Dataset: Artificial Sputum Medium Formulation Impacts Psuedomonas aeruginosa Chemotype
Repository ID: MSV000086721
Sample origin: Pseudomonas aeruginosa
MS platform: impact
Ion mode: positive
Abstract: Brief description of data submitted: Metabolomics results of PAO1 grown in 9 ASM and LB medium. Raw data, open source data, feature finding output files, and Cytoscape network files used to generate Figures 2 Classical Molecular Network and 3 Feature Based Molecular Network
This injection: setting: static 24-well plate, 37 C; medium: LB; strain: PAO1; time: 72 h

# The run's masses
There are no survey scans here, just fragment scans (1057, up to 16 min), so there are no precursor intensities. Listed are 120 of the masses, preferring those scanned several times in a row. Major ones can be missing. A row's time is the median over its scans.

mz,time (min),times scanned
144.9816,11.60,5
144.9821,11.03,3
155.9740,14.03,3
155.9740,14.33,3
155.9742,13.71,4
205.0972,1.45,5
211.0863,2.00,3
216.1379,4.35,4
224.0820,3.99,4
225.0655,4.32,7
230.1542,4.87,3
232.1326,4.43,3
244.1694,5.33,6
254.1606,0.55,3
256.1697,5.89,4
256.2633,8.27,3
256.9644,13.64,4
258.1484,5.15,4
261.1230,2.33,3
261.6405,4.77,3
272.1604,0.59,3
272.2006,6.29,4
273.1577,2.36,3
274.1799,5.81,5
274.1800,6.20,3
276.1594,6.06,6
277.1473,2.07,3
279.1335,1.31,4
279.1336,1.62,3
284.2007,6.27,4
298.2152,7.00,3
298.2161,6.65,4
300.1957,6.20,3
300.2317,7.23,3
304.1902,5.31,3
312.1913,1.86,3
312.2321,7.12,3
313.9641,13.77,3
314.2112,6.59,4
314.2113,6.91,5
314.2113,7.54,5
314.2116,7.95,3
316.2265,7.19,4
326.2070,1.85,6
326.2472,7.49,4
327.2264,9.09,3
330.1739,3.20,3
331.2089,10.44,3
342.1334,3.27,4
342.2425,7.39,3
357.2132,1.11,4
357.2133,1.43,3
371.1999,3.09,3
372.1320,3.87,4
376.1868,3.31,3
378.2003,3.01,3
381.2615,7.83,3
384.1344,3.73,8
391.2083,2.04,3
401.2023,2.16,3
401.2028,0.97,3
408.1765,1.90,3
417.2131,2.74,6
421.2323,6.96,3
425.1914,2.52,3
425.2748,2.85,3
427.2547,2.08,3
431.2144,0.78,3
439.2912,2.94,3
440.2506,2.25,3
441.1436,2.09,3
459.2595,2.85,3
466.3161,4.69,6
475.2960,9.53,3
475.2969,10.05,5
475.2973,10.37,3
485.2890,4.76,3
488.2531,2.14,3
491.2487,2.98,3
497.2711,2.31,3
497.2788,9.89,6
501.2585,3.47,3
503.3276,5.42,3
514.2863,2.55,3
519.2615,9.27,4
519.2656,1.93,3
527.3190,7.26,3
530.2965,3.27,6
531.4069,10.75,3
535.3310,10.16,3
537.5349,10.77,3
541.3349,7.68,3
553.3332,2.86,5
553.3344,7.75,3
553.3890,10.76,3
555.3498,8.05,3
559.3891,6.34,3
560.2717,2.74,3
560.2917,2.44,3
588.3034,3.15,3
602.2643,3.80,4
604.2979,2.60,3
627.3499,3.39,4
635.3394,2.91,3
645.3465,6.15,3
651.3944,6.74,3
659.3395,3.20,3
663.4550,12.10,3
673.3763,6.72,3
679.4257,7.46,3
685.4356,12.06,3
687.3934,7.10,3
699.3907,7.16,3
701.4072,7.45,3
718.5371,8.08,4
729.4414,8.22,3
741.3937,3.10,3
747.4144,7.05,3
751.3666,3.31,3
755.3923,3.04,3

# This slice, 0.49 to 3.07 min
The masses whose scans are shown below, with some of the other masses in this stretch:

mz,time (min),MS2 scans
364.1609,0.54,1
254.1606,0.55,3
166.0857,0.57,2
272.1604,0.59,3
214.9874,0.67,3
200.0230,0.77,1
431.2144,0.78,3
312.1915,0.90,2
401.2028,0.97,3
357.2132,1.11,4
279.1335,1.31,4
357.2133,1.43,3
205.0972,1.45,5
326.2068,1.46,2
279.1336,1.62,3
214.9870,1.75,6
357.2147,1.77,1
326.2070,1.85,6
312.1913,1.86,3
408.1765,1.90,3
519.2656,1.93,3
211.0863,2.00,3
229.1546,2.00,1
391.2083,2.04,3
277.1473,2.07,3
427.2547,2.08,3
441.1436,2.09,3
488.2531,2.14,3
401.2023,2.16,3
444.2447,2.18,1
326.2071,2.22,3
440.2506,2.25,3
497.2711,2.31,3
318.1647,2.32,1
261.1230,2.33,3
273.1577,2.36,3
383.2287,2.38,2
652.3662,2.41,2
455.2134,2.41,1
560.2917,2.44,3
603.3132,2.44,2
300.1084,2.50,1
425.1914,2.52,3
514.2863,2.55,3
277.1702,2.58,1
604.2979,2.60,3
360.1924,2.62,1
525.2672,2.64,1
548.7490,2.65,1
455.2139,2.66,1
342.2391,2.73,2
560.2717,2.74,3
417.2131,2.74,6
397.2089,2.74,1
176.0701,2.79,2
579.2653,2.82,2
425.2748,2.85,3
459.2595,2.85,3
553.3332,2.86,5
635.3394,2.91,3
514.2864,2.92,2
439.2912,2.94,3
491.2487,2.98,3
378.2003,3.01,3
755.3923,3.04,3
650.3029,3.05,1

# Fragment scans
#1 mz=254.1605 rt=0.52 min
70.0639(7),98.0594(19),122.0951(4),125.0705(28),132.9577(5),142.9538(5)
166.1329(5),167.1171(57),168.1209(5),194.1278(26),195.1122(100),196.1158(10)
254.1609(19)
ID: Tentatively Verpacamide A, NC(N)=NCCCC1NC(=O)C2CCCN2C1=O or a related isomer (C11H19N5O2, [M+H]+). Likely class: Carboxylic acids and derivatives.
Assigned peaks:
m/z 98.0594 C5H8NO+ (loss of C6H12N4O)
m/z 125.0705 C6H9N2O+ (loss of C5H11N3O)
m/z 166.1329 C9H16N3+ (loss of C2H4N2O2)
m/z 167.1171 C9H15N2O+ (loss of C2H5N3O)
m/z 194.1278 C10H16N3O+ (loss of CH4N2O)
m/z 195.1122 C10H15N2O2+ (loss of CH5N3)
m/z 254.1609 C11H20N5O2+ precursor

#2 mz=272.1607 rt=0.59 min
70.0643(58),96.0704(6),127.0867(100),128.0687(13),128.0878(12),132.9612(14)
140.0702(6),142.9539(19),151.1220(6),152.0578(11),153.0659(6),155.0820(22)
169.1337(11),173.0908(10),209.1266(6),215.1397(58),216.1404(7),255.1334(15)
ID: Tentatively Gly-Pro-Val, CC(C)C(NC(=O)C1CCCN1C(=O)CN)C(=O)O or a related isomer (C12H21N3O4, [M+H]+).
Assigned peaks:
m/z 70.0643 C4H8N+
m/z 127.0867 C6H11N2O+ (loss of C6H11NO3)
m/z 140.0702 C7H10NO2+ (loss of C5H12N2O2)
m/z 151.1220 C9H15N2+ (loss of C3H7NO4)
m/z 152.0578 C7H8N2O2+•
m/z 153.0659 C7H9N2O2+ (loss of C5H13NO2)
m/z 155.0820 C7H11N2O2+ (loss of C5H11NO2)
m/z 169.1337 C9H17N2O+ (loss of C3H5NO3)
m/z 173.0908 C7H13N2O3+ (loss of C5H9NO)
m/z 255.1334 C12H19N2O4+ (loss of NH3)

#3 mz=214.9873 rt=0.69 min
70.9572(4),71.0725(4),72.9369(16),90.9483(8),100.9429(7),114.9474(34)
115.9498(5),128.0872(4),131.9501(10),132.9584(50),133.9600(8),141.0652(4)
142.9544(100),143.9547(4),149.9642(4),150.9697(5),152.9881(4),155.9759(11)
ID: Likely inorganic or metal-containing ion.

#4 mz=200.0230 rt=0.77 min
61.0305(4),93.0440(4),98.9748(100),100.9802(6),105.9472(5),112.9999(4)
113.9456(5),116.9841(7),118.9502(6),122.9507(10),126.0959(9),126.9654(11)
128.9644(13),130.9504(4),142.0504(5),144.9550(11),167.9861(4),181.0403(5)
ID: Likely inorganic or metal-containing ion.

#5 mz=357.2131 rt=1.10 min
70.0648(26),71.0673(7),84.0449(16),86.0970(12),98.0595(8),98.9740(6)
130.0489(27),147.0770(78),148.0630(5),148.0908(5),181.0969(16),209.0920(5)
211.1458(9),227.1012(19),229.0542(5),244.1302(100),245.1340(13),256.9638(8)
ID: Tentatively Ile-Pro-Gln, CCC(C)C(N)C(=O)N1CCCC1C(=O)NC(CCC(N)=O)C(=O)O or a related isomer (C16H28N4O5, [M+H]+).
Ranked candidates for C16H28N4O5 [M+H]+:
Ile-Pro-Gln, CCC(C)C(N)C(=O)N1CCCC1C(=O)NC(CCC(N)=O)C(=O)O: 0.38
Leu-Pro-Gln, CC(C)CC(N)C(=O)N1CCCC1C(=O)NC(CCC(N)=O)C(=O)O: 0.20
other: 0.42
Assigned peaks:
m/z 70.0648 C4H8N+
m/z 84.0449 C4H6NO+
m/z 86.0970 C5H12N+
m/z 98.0595 C5H8NO+
m/z 130.0489 C5H8NO3+
m/z 147.0770 C5H11N2O3+
m/z 181.0969 C9H13N2O2+ (loss of C7H16N2O3)
m/z 209.0920 C10H13N2O3+ (loss of C6H16N2O2)
m/z 227.1012 C10H15N2O4+ (loss of C6H14N2O)

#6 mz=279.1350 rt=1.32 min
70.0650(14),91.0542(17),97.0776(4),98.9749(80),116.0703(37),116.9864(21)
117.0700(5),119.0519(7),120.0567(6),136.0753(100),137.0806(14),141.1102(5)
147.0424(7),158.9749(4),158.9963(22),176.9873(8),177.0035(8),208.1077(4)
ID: Tentatively tyrosyl-proline, NC(Cc1ccc(O)cc1)C(=O)N1CCCC1C(=O)O or a related isomer (C14H18N2O4, [M+H]+).
Assigned peaks:
m/z 70.0650 C4H8N+
m/z 91.0542 C7H7+ (loss of C7H12N2O4)
m/z 116.0703 C5H10NO2+ (loss of C9H9NO2)
m/z 117.0700 C9H9+ (loss of C5H10N2O4)
m/z 136.0753 C8H10NO+ (loss of C6H9NO3)

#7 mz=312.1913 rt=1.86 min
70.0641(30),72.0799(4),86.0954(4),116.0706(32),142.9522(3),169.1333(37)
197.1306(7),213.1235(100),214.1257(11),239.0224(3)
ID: Best ion formula, uncertain: C15H26N3O4+. Another ion of the same compound would help confirm this.
Assigned peaks:
m/z 70.0641 C4H8N+
m/z 72.0799 C4H10N+
m/z 116.0706 C5H10NO2+ (loss of C10H16N2O2)
m/z 169.1333 C9H17N2O+ (loss of C6H9NO3)
m/z 213.1235 C10H17N2O3+ (loss of C5H9NO)

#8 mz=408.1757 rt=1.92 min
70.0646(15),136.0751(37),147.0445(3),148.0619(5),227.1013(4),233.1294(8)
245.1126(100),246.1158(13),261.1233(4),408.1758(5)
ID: [M+H]+ of C19H25N3O7; probably Tyr-Pro-Glu, NC(Cc1ccc(O)cc1)C(=O)N1CCCC1C(=O)NC(CCC(=O)O)C(=O)O or a near isomer. Likely class: Polypeptides.
Assigned peaks:
m/z 70.0646 C4H8N+
m/z 136.0751 C8H10NO+
m/z 245.1126 C10H17N2O5+ (loss of C9H9NO2)
m/z 408.1758 C19H26N3O7+ precursor

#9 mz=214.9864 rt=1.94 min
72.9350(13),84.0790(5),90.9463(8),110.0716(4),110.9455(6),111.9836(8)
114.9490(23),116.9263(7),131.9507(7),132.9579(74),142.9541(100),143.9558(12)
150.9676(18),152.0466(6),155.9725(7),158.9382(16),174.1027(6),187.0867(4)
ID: Likely inorganic or metal-containing ion.

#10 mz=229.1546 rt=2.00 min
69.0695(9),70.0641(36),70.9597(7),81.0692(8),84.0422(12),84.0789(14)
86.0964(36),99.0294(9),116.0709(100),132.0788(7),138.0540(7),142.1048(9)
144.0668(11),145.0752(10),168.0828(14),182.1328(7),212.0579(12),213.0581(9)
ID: Tentatively H-Ile-Pro-OH, CCC(C)C(N)C(=O)N1CCCC1C(=O)O or a related isomer (C11H20N2O3, [M+H]+).
Ranked candidates for C11H20N2O3 [M+H]+:
H-Ile-Pro-OH, CCC(C)C(N)C(=O)N1CCCC1C(=O)O: 0.23
Leucylproline, CC(C)CC(N)C(=O)N1CCCC1C(=O)O: 0.10
other: 0.67
Assigned peaks:
m/z 69.0695 C5H9+ (loss of C6H12N2O3)
m/z 70.0641 C4H8N+ (loss of C7H13NO3)
m/z 81.0692 C6H9+ (loss of C5H12N2O3)
m/z 86.0964 C5H12N+ (loss of C6H9NO3)
m/z 116.0709 C5H10NO2+ (loss of C6H11NO)
m/z 145.0752 C9H9N2+

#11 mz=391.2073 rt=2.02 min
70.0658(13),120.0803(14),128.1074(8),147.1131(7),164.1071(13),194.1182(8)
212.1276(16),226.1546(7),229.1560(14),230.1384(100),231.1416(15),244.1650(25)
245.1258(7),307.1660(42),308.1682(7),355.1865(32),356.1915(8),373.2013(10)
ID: C17H31N2O8+; most likely C17H30N2O8 as [M+H]+. No structure assigned. A better scan would help confirm this.
Assigned peaks:
m/z 70.0658 C4H8N+
m/z 120.0803 C8H10N+
m/z 128.1074 C7H14NO+
m/z 147.1131 C6H15N2O2+
m/z 164.1071 C10H14NO+
m/z 212.1276 C11H18NO3+ (loss of C6H13NO5)
m/z 230.1384 C11H20NO4+ (loss of C6H11NO4)
m/z 355.1865 C17H27N2O6+ (loss of 2 H2O)

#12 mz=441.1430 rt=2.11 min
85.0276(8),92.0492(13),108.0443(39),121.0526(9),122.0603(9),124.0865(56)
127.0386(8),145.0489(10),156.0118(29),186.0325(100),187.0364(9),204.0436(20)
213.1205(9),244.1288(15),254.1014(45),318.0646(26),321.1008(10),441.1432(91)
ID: [M+H]+ of C18H24N4O7S, probably Cc1cc(C)nc(NS(=O)(=O)c2ccc(NC3OC(CO)C(O)C(O)C3O)cc2)n1.
Ranked candidates for C18H24N4O7S [M+H]+:
Cc1cc(C)nc(NS(=O)(=O)c2ccc(NC3OC(CO)C(O)C(O)C3O)cc2)n1: 0.77
other: 0.23
Assigned peaks:
m/z 85.0276 C4H5O2+
m/z 92.0492 C6H6N+
m/z 108.0443 C6H6NO+
m/z 122.0603 C7H8NO+
m/z 124.0865 C6H10N3+
m/z 127.0386 C6H7O3+
m/z 145.0489 C6H9O4+
m/z 156.0118 C6H6NO2S+
m/z 244.1288 C10H18N3O4+ (loss of C8H7NO3S)
m/z 254.1014 C12H16NO5+ (loss of C6H9N3O2S)
m/z 318.0646 C12H16NO7S+ (loss of C6H9N3)
m/z 441.1432 C18H25N4O7S+ precursor

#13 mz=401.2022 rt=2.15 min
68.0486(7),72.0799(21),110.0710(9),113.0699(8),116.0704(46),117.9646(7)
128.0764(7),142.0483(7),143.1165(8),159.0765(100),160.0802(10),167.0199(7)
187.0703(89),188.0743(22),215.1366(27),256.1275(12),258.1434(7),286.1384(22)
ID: C17H29N4O7+; most likely C17H28N4O7 as [M+H]+. No structure assigned.
Assigned peaks:
m/z 68.0486 C4H6N+
m/z 72.0799 C4H10N+
m/z 110.0710 C5H8N3+
m/z 113.0699 C5H9N2O+
m/z 116.0704 C5H10NO2+
m/z 159.0765 C6H11N2O3+
m/z 167.0199 C5H3N4O3+
m/z 187.0703 C7H11N2O4+
m/z 256.1275 C11H18N3O4+ (loss of C6H11NO3)
m/z 258.1434 C11H20N3O4+ (loss of C6H9NO3)
m/z 286.1384 C12H20N3O5+ (loss of C5H9NO2)

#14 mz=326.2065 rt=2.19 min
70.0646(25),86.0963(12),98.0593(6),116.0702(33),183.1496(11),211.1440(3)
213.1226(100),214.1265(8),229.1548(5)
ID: Tentatively Ile-Pro-Pro, CCC(C)C(N)C(=O)N1CCCC1C(=O)N1CCCC1C(=O)O or a related isomer (C16H27N3O4, [M+H]+). Likely class: Polypeptides.
Ranked candidates for C16H27N3O4 [M+H]+:
Ile-Pro-Pro, CCC(C)C(N)C(=O)N1CCCC1C(=O)N1CCCC1C(=O)O: 0.34
Leu-Pro-Pro, CC(C)CC(N)C(=O)N1CCCC1C(=O)N1CCCC1C(=O)O: 0.30
other: 0.36
Assigned peaks:
m/z 70.0646 C4H8N+
m/z 86.0963 C5H12N+
m/z 98.0593 C5H8NO+
m/z 116.0702 C5H10NO2+
m/z 183.1496 C10H19N2O+ (loss of C6H9NO3)
m/z 213.1226 C10H17N2O3+ (loss of C6H11NO)
m/z 229.1548 C11H21N2O3+ (loss of C5H7NO)

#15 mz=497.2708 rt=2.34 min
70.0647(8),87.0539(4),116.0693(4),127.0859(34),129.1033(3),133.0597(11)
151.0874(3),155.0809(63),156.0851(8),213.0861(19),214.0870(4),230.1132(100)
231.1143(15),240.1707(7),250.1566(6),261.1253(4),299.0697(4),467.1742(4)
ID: Tentatively CCC(C)C(NC(=O)C1CCCN1C(=O)CN)C(=O)N1CCCC1C(=O)NC(CC(N)=O)C(=O)O or a related isomer (C22H36N6O7, [M+H]+).
Assigned peaks:
m/z 70.0647 C4H8N+
m/z 127.0859 C6H11N2O+
m/z 133.0597 C4H9N2O3+
m/z 155.0809 C7H11N2O2+
m/z 213.0861 C9H13N2O4+
m/z 230.1132 C9H16N3O4+
m/z 240.1707 C12H22N3O2+

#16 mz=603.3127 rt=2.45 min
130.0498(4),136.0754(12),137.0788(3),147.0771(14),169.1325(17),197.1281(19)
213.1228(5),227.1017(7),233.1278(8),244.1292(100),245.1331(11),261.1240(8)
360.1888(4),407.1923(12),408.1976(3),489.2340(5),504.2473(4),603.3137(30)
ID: [M+H]+ of C29H42N6O8; probably CC(C)C(N)C(=O)N1CCCC1C(=O)NC(Cc1ccc(O)cc1)C(=O)N1CCCC1C(=O)NC(CCC(N)=O)C(=O)O or a near isomer. Likely class: Polypeptides.
Assigned peaks:
m/z 130.0498 C5H8NO3+
m/z 136.0754 C8H10NO+
m/z 169.1325 C9H17N2O+
m/z 197.1281 C10H17N2O2+
m/z 213.1228 C10H17N2O3+
m/z 227.1017 C10H15N2O4+
m/z 233.1278 C13H17N2O2+
m/z 244.1292 C10H18N3O4+
m/z 407.1923 C19H27N4O6+ (loss of C10H16N2O2)
m/z 489.2340 C24H33N4O7+ (loss of C5H10N2O)
m/z 603.3137 C29H43N6O8+ precursor

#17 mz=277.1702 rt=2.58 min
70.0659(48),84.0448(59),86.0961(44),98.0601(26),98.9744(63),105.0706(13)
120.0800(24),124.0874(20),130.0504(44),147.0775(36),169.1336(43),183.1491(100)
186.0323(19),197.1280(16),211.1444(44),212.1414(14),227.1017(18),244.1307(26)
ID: Fragments with one fitting formula: 169.1336 C9H17N2O+, 120.0800 C8H10N+, 98.0601 C5H8NO+, 86.0961 C5H12N+, 84.0448 C4H6NO+. Often a marker: 120.0800 (phenylalanine immonium), 86.0961 (leucine or isoleucine immonium), 84.0448 (glutamate or glutamine fragment); isomers are possible.

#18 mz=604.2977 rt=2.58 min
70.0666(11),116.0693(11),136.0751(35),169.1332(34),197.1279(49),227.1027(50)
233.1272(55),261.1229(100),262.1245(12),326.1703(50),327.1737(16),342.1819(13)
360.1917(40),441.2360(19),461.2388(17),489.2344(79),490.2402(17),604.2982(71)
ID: [M+H]+ of C29H41N5O9; probably beta-casochemotide-1, CC(C)C(NC(=O)C1CCCN1C(=O)C(N)Cc1ccc(O)cc1)C(=O)NC(CCC(=O)O)C(=O)N1CCCC1C(=O)O or a near isomer.
Assigned peaks:
m/z 136.0751 C8H10NO+
m/z 169.1332 C9H17N2O+
m/z 197.1279 C10H17N2O2+
m/z 227.1027 C10H15N2O4+
m/z 233.1272 C13H17N2O2+
m/z 261.1229 C14H17N2O3+
m/z 326.1703 C15H24N3O5+
m/z 360.1917 C19H26N3O4+
m/z 461.2388 C23H33N4O6+ (loss of C6H9NO3)
m/z 489.2344 C24H33N4O7+ (loss of C5H9NO2)
m/z 604.2982 C29H42N5O9+ precursor

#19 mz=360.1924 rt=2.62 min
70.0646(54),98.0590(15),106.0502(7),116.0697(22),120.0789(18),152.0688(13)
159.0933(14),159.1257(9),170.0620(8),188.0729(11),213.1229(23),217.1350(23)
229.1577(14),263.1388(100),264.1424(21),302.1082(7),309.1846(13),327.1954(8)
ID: Tentatively Pro-Pro-Phe, O=C(O)C(Cc1ccccc1)NC(=O)C1CCCN1C(=O)C1CCCN1 or a related isomer (C19H25N3O4, [M+H]+).
Ranked candidates for C19H25N3O4 [M+H]+:
Pro-Pro-Phe, O=C(O)C(Cc1ccccc1)NC(=O)C1CCCN1C(=O)C1CCCN1: 0.44
other: 0.56
Assigned peaks:
m/z 70.0646 C4H8N+
m/z 98.0590 C5H8NO+
m/z 106.0502 C3H8NO3+
m/z 116.0697 C5H10NO2+
m/z 213.1229 C10H17N2O3+ (loss of C9H9NO)
m/z 229.1577 C16H21O+ (loss of C3H5N3O3)
m/z 263.1388 C14H19N2O3+ (loss of C5H7NO)

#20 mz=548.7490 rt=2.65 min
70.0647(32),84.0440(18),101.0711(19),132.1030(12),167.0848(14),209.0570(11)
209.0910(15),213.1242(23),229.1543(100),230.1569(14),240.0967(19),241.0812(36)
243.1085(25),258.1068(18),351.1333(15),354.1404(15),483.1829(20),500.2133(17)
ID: Fragments with one fitting formula: 101.0711 C4H9N2O+, 84.0440 C4H6NO+, 70.0647 C4H8N+. Often a marker: 84.0440 (glutamate or glutamine fragment), 70.0647 (proline immonium); isomers are possible.

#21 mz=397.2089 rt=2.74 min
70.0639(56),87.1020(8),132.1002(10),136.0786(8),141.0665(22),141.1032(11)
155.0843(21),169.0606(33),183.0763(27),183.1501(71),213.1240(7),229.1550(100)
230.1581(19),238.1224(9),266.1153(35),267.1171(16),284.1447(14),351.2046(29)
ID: Best ion formula, uncertain: C18H29N4O6+. A better scan would help confirm this.

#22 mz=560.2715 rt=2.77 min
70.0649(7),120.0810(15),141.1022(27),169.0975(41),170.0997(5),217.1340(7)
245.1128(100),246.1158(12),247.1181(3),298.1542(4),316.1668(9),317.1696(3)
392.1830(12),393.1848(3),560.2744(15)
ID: [M+H]+ of C27H37N5O8; probably CC(N)C(=O)N1CCCC1C(=O)NC(Cc1ccccc1)C(=O)N1CCCC1C(=O)NC(CCC(=O)O)C(=O)O or a near isomer.
Assigned peaks:
m/z 70.0649 C4H8N+
m/z 120.0810 C8H10N+
m/z 141.1022 C7H13N2O+
m/z 169.0975 C8H13N2O2+
m/z 245.1128 C10H17N2O5+
m/z 560.2744 C27H38N5O8+ precursor

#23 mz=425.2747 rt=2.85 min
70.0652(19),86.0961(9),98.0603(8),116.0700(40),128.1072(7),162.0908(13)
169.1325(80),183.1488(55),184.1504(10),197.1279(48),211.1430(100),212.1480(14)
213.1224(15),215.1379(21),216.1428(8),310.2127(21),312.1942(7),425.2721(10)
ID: C21H37N4O5+; most likely C21H36N4O5 as [M+H]+. No structure assigned.
Ranked candidates for C21H36N4O5 [M+H]+:
CC(C)CC(N)C(=O)N1CCCC1C(=O)NC(C(=O)N1CCCC1C(=O)O)C(C)C (in silico): 0.14
CCC(C)C(N)C(=O)N1CCCC1C(=O)NC(C(=O)N1CCCC1C(=O)O)C(C)C (in silico): 0.04
other: 0.82
Assigned peaks:
m/z 70.0652 C4H8N+
m/z 86.0961 C5H12N+
m/z 98.0603 C5H8NO+
m/z 116.0700 C5H10NO2+
m/z 128.1072 C7H14NO+
m/z 162.0908 C10H12NO+
m/z 169.1325 C9H17N2O+
m/z 183.1488 C10H19N2O+
m/z 197.1279 C10H17N2O2+
m/z 211.1430 C11H19N2O2+
m/z 213.1224 C10H17N2O3+
m/z 215.1379 C10H19N2O3+
m/z 310.2127 C16H28N3O3+ (loss of C5H9NO2)
m/z 312.1942 C20H26NO2+
m/z 425.2721 C21H37N4O5+ precursor

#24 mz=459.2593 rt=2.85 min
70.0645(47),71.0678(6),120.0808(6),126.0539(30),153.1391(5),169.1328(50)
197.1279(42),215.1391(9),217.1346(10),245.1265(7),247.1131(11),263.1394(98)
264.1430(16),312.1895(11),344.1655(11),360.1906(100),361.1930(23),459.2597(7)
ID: C24H35N4O5+; most likely C24H34N4O5 as [M+H]+. No structure assigned.
Ranked candidates for C24H34N4O5 [M+H]+:
CC(C)C(N)C(=O)N1CCCC1C(=O)N1CCCC1C(=O)NC(Cc1ccccc1)C(=O)O (in silico): 0.22
other: 0.78
Assigned peaks:
m/z 70.0645 C4H8N+
m/z 120.0808 C8H10N+
m/z 126.0539 C6H8NO2+
m/z 153.1391 C9H17N2+
m/z 169.1328 C9H17N2O+
m/z 197.1279 C10H17N2O2+
m/z 215.1391 C10H19N2O3+
m/z 263.1394 C14H19N2O3+ (loss of C10H16N2O2)
m/z 360.1906 C19H26N3O4+ (loss of C5H9NO)
m/z 459.2597 C24H35N4O5+ precursor

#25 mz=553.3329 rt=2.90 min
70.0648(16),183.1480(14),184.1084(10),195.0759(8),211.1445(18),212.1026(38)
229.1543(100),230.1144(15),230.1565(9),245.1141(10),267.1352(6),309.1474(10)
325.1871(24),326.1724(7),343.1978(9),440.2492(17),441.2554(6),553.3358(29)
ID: C26H45N6O7+; most likely C26H44N6O7 as [M+H]+. No structure assigned.
Assigned peaks:
m/z 70.0648 C4H8N+
m/z 183.1480 C10H19N2O+
m/z 184.1084 C8H14N3O2+
m/z 195.0759 C9H11N2O3+
m/z 211.1445 C11H19N2O2+
m/z 212.1026 C9H14N3O3+
m/z 229.1543 C11H21N2O3+
m/z 245.1141 C11H13N6O+
m/z 267.1352 C14H15N6+
m/z 325.1871 C15H25N4O4+
m/z 440.2492 C20H34N5O6+ (loss of C6H11NO)
m/z 553.3358 C26H45N6O7+ precursor

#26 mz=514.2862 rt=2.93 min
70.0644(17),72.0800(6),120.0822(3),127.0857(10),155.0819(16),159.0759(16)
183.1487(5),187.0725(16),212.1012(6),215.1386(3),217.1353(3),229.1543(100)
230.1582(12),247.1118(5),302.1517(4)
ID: C23H40N5O8+; most likely C23H39N5O8 as [M+H]+. No structure assigned.
Assigned peaks:
m/z 70.0644 C4H8N+
m/z 72.0800 C4H10N+
m/z 127.0857 C6H11N2O+
m/z 155.0819 C7H11N2O2+
m/z 159.0759 C6H11N2O3+
m/z 183.1487 C10H19N2O+
m/z 229.1543 C11H21N2O3+
m/z 247.1118 C18H15O+

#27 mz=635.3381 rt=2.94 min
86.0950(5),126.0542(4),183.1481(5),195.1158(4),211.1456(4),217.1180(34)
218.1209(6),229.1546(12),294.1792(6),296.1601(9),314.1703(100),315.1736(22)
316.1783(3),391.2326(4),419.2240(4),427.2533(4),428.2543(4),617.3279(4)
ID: C30H47N6O9+; most likely C30H46N6O9 as [M+H]+. No structure assigned.
Ranked candidates for C30H46N6O9 [M+H]+:
CC(C)CC(NC(=O)C1CCCN1C(=O)C1CCC(=O)N1)C(=O)N1CCCC1C(=O)N1CCCC1C(=O)NC(C(=O)O)C(C)O (in silico): 0.13
CCC(C)C(NC(=O)C1CCCN1C(=O)C1CCC(=O)N1)C(=O)N1CCCC1C(=O)N1CCCC1C(=O)NC(C(=O)O)C(C)O (in silico): 0.03
other: 0.84
Assigned peaks:
m/z 183.1481 C10H19N2O+
m/z 195.1158 C15H15+
m/z 217.1180 C9H17N2O4+
m/z 229.1546 C11H21N2O3+
m/z 296.1601 C14H22N3O4+
m/z 314.1703 C14H24N3O5+
m/z 419.2240 C16H31N6O7+
m/z 427.2533 C20H35N4O6+

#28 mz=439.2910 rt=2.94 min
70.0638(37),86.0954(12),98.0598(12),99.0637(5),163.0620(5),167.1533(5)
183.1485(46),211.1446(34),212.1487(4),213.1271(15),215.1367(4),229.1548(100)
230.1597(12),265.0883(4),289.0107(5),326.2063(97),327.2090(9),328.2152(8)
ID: C22H39N4O5+; most likely C22H38N4O5 as [M+H]+. No structure assigned.
Ranked candidates for C22H38N4O5 [M+H]+:
CC(C)CC(N)C(=O)N1CCCC1C(=O)N1CCCC1C(=O)NC(CC(C)C)C(=O)O: 0.04
CCC(C)C(NC(=O)C1CCCN1C(=O)C1CCCN1C(=O)C(N)CC(C)C)C(=O)O (in silico): 0.04
CCC(C)C(N)C(=O)N1CCCC1C(=O)N1CCCC1C(=O)NC(C(=O)O)C(C)CC (in silico): 0.03
CCC(C)C(N)C(=O)N1CCCC1C(=O)N1CCCC1C(=O)NC(CC(C)C)C(=O)O (in silico): 0.03
other: 0.86
Assigned peaks:
m/z 86.0954 C5H12N+
m/z 98.0598 C5H8NO+
m/z 167.1533 C10H19N2+
m/z 183.1485 C10H19N2O+
m/z 211.1446 C11H19N2O2+
m/z 213.1271 C15H17O+
m/z 229.1548 C11H21N2O3+
m/z 326.2063 C16H28N3O4+ (loss of C6H11NO)

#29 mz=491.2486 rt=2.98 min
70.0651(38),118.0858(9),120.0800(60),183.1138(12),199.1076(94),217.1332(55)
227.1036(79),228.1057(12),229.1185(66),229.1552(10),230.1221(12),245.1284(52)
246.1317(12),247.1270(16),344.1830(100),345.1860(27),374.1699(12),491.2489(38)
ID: C24H35N4O7+; most likely C24H34N4O7 as [M+H]+. No structure assigned.
Ranked candidates for C24H34N4O7 [M+H]+:
CC(C)C(NC(=O)C(CCC(=O)O)NC(=O)C1CCCN1C(=O)C(N)Cc1ccccc1)C(=O)O (in silico): 0.23
other: 0.77
Assigned peaks:
m/z 70.0651 C4H8N+
m/z 118.0858 C5H12NO2+
m/z 120.0800 C8H10N+
m/z 199.1076 C9H15N2O3+
m/z 217.1332 C13H17N2O+
m/z 229.1185 C10H17N2O4+
m/z 245.1284 C14H17N2O2+
m/z 374.1699 C19H24N3O5+ (loss of C5H11NO2)
m/z 491.2489 C24H35N4O7+ precursor

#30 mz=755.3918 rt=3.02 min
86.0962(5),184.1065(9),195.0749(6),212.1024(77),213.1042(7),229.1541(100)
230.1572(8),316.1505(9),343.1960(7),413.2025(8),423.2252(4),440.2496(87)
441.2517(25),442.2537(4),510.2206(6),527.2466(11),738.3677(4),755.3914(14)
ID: C33H55N8O12+; most likely C33H54N8O12 as [M+H]+. No structure assigned.
Assigned peaks:
m/z 86.0962 C5H12N+
m/z 212.1024 C9H14N3O3+
m/z 229.1541 C11H21N2O3+
m/z 738.3677 C33H52N7O12+ (loss of NH3)
m/z 755.3914 C33H55N8O12+ precursor

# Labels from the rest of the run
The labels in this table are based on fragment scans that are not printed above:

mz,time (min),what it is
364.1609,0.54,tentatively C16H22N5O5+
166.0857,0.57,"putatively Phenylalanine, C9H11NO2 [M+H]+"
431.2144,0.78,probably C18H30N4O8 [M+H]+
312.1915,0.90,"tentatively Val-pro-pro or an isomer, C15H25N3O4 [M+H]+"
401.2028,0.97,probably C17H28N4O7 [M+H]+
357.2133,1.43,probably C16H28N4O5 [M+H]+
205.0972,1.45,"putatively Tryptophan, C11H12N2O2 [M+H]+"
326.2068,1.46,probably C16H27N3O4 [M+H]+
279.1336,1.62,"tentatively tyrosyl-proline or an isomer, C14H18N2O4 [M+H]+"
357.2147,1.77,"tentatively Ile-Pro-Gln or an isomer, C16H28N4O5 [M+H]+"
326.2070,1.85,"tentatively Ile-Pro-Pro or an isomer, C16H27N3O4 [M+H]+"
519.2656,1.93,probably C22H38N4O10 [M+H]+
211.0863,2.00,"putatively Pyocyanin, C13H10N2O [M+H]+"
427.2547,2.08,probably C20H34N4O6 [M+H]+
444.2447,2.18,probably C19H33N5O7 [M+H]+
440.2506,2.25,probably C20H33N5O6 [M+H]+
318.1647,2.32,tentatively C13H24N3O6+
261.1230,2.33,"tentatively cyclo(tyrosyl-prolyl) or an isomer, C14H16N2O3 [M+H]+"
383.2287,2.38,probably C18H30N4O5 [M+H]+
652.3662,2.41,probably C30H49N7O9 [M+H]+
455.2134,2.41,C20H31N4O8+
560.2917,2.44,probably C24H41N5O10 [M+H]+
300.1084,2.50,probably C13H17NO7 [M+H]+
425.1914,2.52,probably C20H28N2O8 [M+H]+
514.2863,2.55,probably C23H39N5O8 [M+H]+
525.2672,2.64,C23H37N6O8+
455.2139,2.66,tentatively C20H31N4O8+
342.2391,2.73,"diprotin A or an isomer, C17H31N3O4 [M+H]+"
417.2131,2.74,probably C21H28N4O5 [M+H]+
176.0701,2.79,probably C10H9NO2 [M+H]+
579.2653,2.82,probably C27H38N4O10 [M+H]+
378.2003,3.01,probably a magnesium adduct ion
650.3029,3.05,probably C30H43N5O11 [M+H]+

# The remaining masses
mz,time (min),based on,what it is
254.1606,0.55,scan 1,"tentatively Verpacamide A or an isomer, C11H19N5O2 [M+H]+"
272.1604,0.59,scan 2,"tentatively Gly-Pro-Val or an isomer, C12H21N3O4 [M+H]+"
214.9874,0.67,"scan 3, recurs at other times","probably an inorganic or metal-containing ion (perhaps background, or a peak's tail)"
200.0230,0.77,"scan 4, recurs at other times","probably an inorganic or metal-containing ion (perhaps background, or a peak's tail)"
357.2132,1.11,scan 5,"tentatively Ile-Pro-Gln or an isomer, C16H28N4O5 [M+H]+"
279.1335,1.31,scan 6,"tentatively tyrosyl-proline or an isomer, C14H18N2O4 [M+H]+"
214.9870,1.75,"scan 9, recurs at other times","probably an inorganic or metal-containing ion (perhaps background, or a peak's tail)"
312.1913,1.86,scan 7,tentatively C15H26N3O4+
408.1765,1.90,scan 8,"likely Tyr-Pro-Glu or an isomer, C19H25N3O7 [M+H]+"
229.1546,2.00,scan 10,"tentatively H-Ile-Pro-OH or an isomer, C11H20N2O3 [M+H]+"
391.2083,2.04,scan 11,probably C17H30N2O8 [M+H]+
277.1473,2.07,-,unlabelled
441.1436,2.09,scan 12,"likely Cc1cc(C)nc(NS(=O)(=O)c2ccc(NC3OC(CO)C(O)C(O)C3O)cc2)n1, C18H24N4O7S [M+H]+"
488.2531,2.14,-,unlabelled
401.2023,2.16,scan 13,probably C17H28N4O7 [M+H]+
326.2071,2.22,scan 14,"tentatively Ile-Pro-Pro or an isomer, C16H27N3O4 [M+H]+"
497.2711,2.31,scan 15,"tentatively CCC(C)C(NC(=O)C1CCCN1C(=O)CN)C(=O)N1CCCC1C(=O)NC(CC(N)=O)C(=O)O or an isomer, C22H36N6O7 [M+H]+"
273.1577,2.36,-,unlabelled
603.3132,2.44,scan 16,"likely CC(C)C(N)C(=O)N1CCCC1C(=O)NC(Cc1ccc(O)cc1)C(=O)N1CCCC1C(=O)NC(CCC(N)=O)C(=O)O or an isomer, C29H42N6O8 [M+H]+"
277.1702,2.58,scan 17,unlabelled
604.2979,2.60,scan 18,"likely beta-casochemotide-1 or an isomer, C29H41N5O9 [M+H]+"
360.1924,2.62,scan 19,"tentatively Pro-Pro-Phe or an isomer, C19H25N3O4 [M+H]+"
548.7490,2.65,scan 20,unlabelled
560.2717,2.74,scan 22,"likely CC(N)C(=O)N1CCCC1C(=O)NC(Cc1ccccc1)C(=O)N1CCCC1C(=O)NC(CCC(=O)O)C(=O)O or an isomer, C27H37N5O8 [M+H]+"
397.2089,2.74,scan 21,tentatively C18H29N4O6+
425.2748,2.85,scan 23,probably C21H36N4O5 [M+H]+
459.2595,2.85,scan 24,probably C24H34N4O5 [M+H]+
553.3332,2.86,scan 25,probably C26H44N6O7 [M+H]+
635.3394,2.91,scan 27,probably C30H46N6O9 [M+H]+
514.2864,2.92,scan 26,probably C23H39N5O8 [M+H]+
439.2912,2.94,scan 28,probably C22H38N4O5 [M+H]+
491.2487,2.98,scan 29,probably C24H34N4O7 [M+H]+
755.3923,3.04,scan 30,probably C33H54N8O12 [M+H]+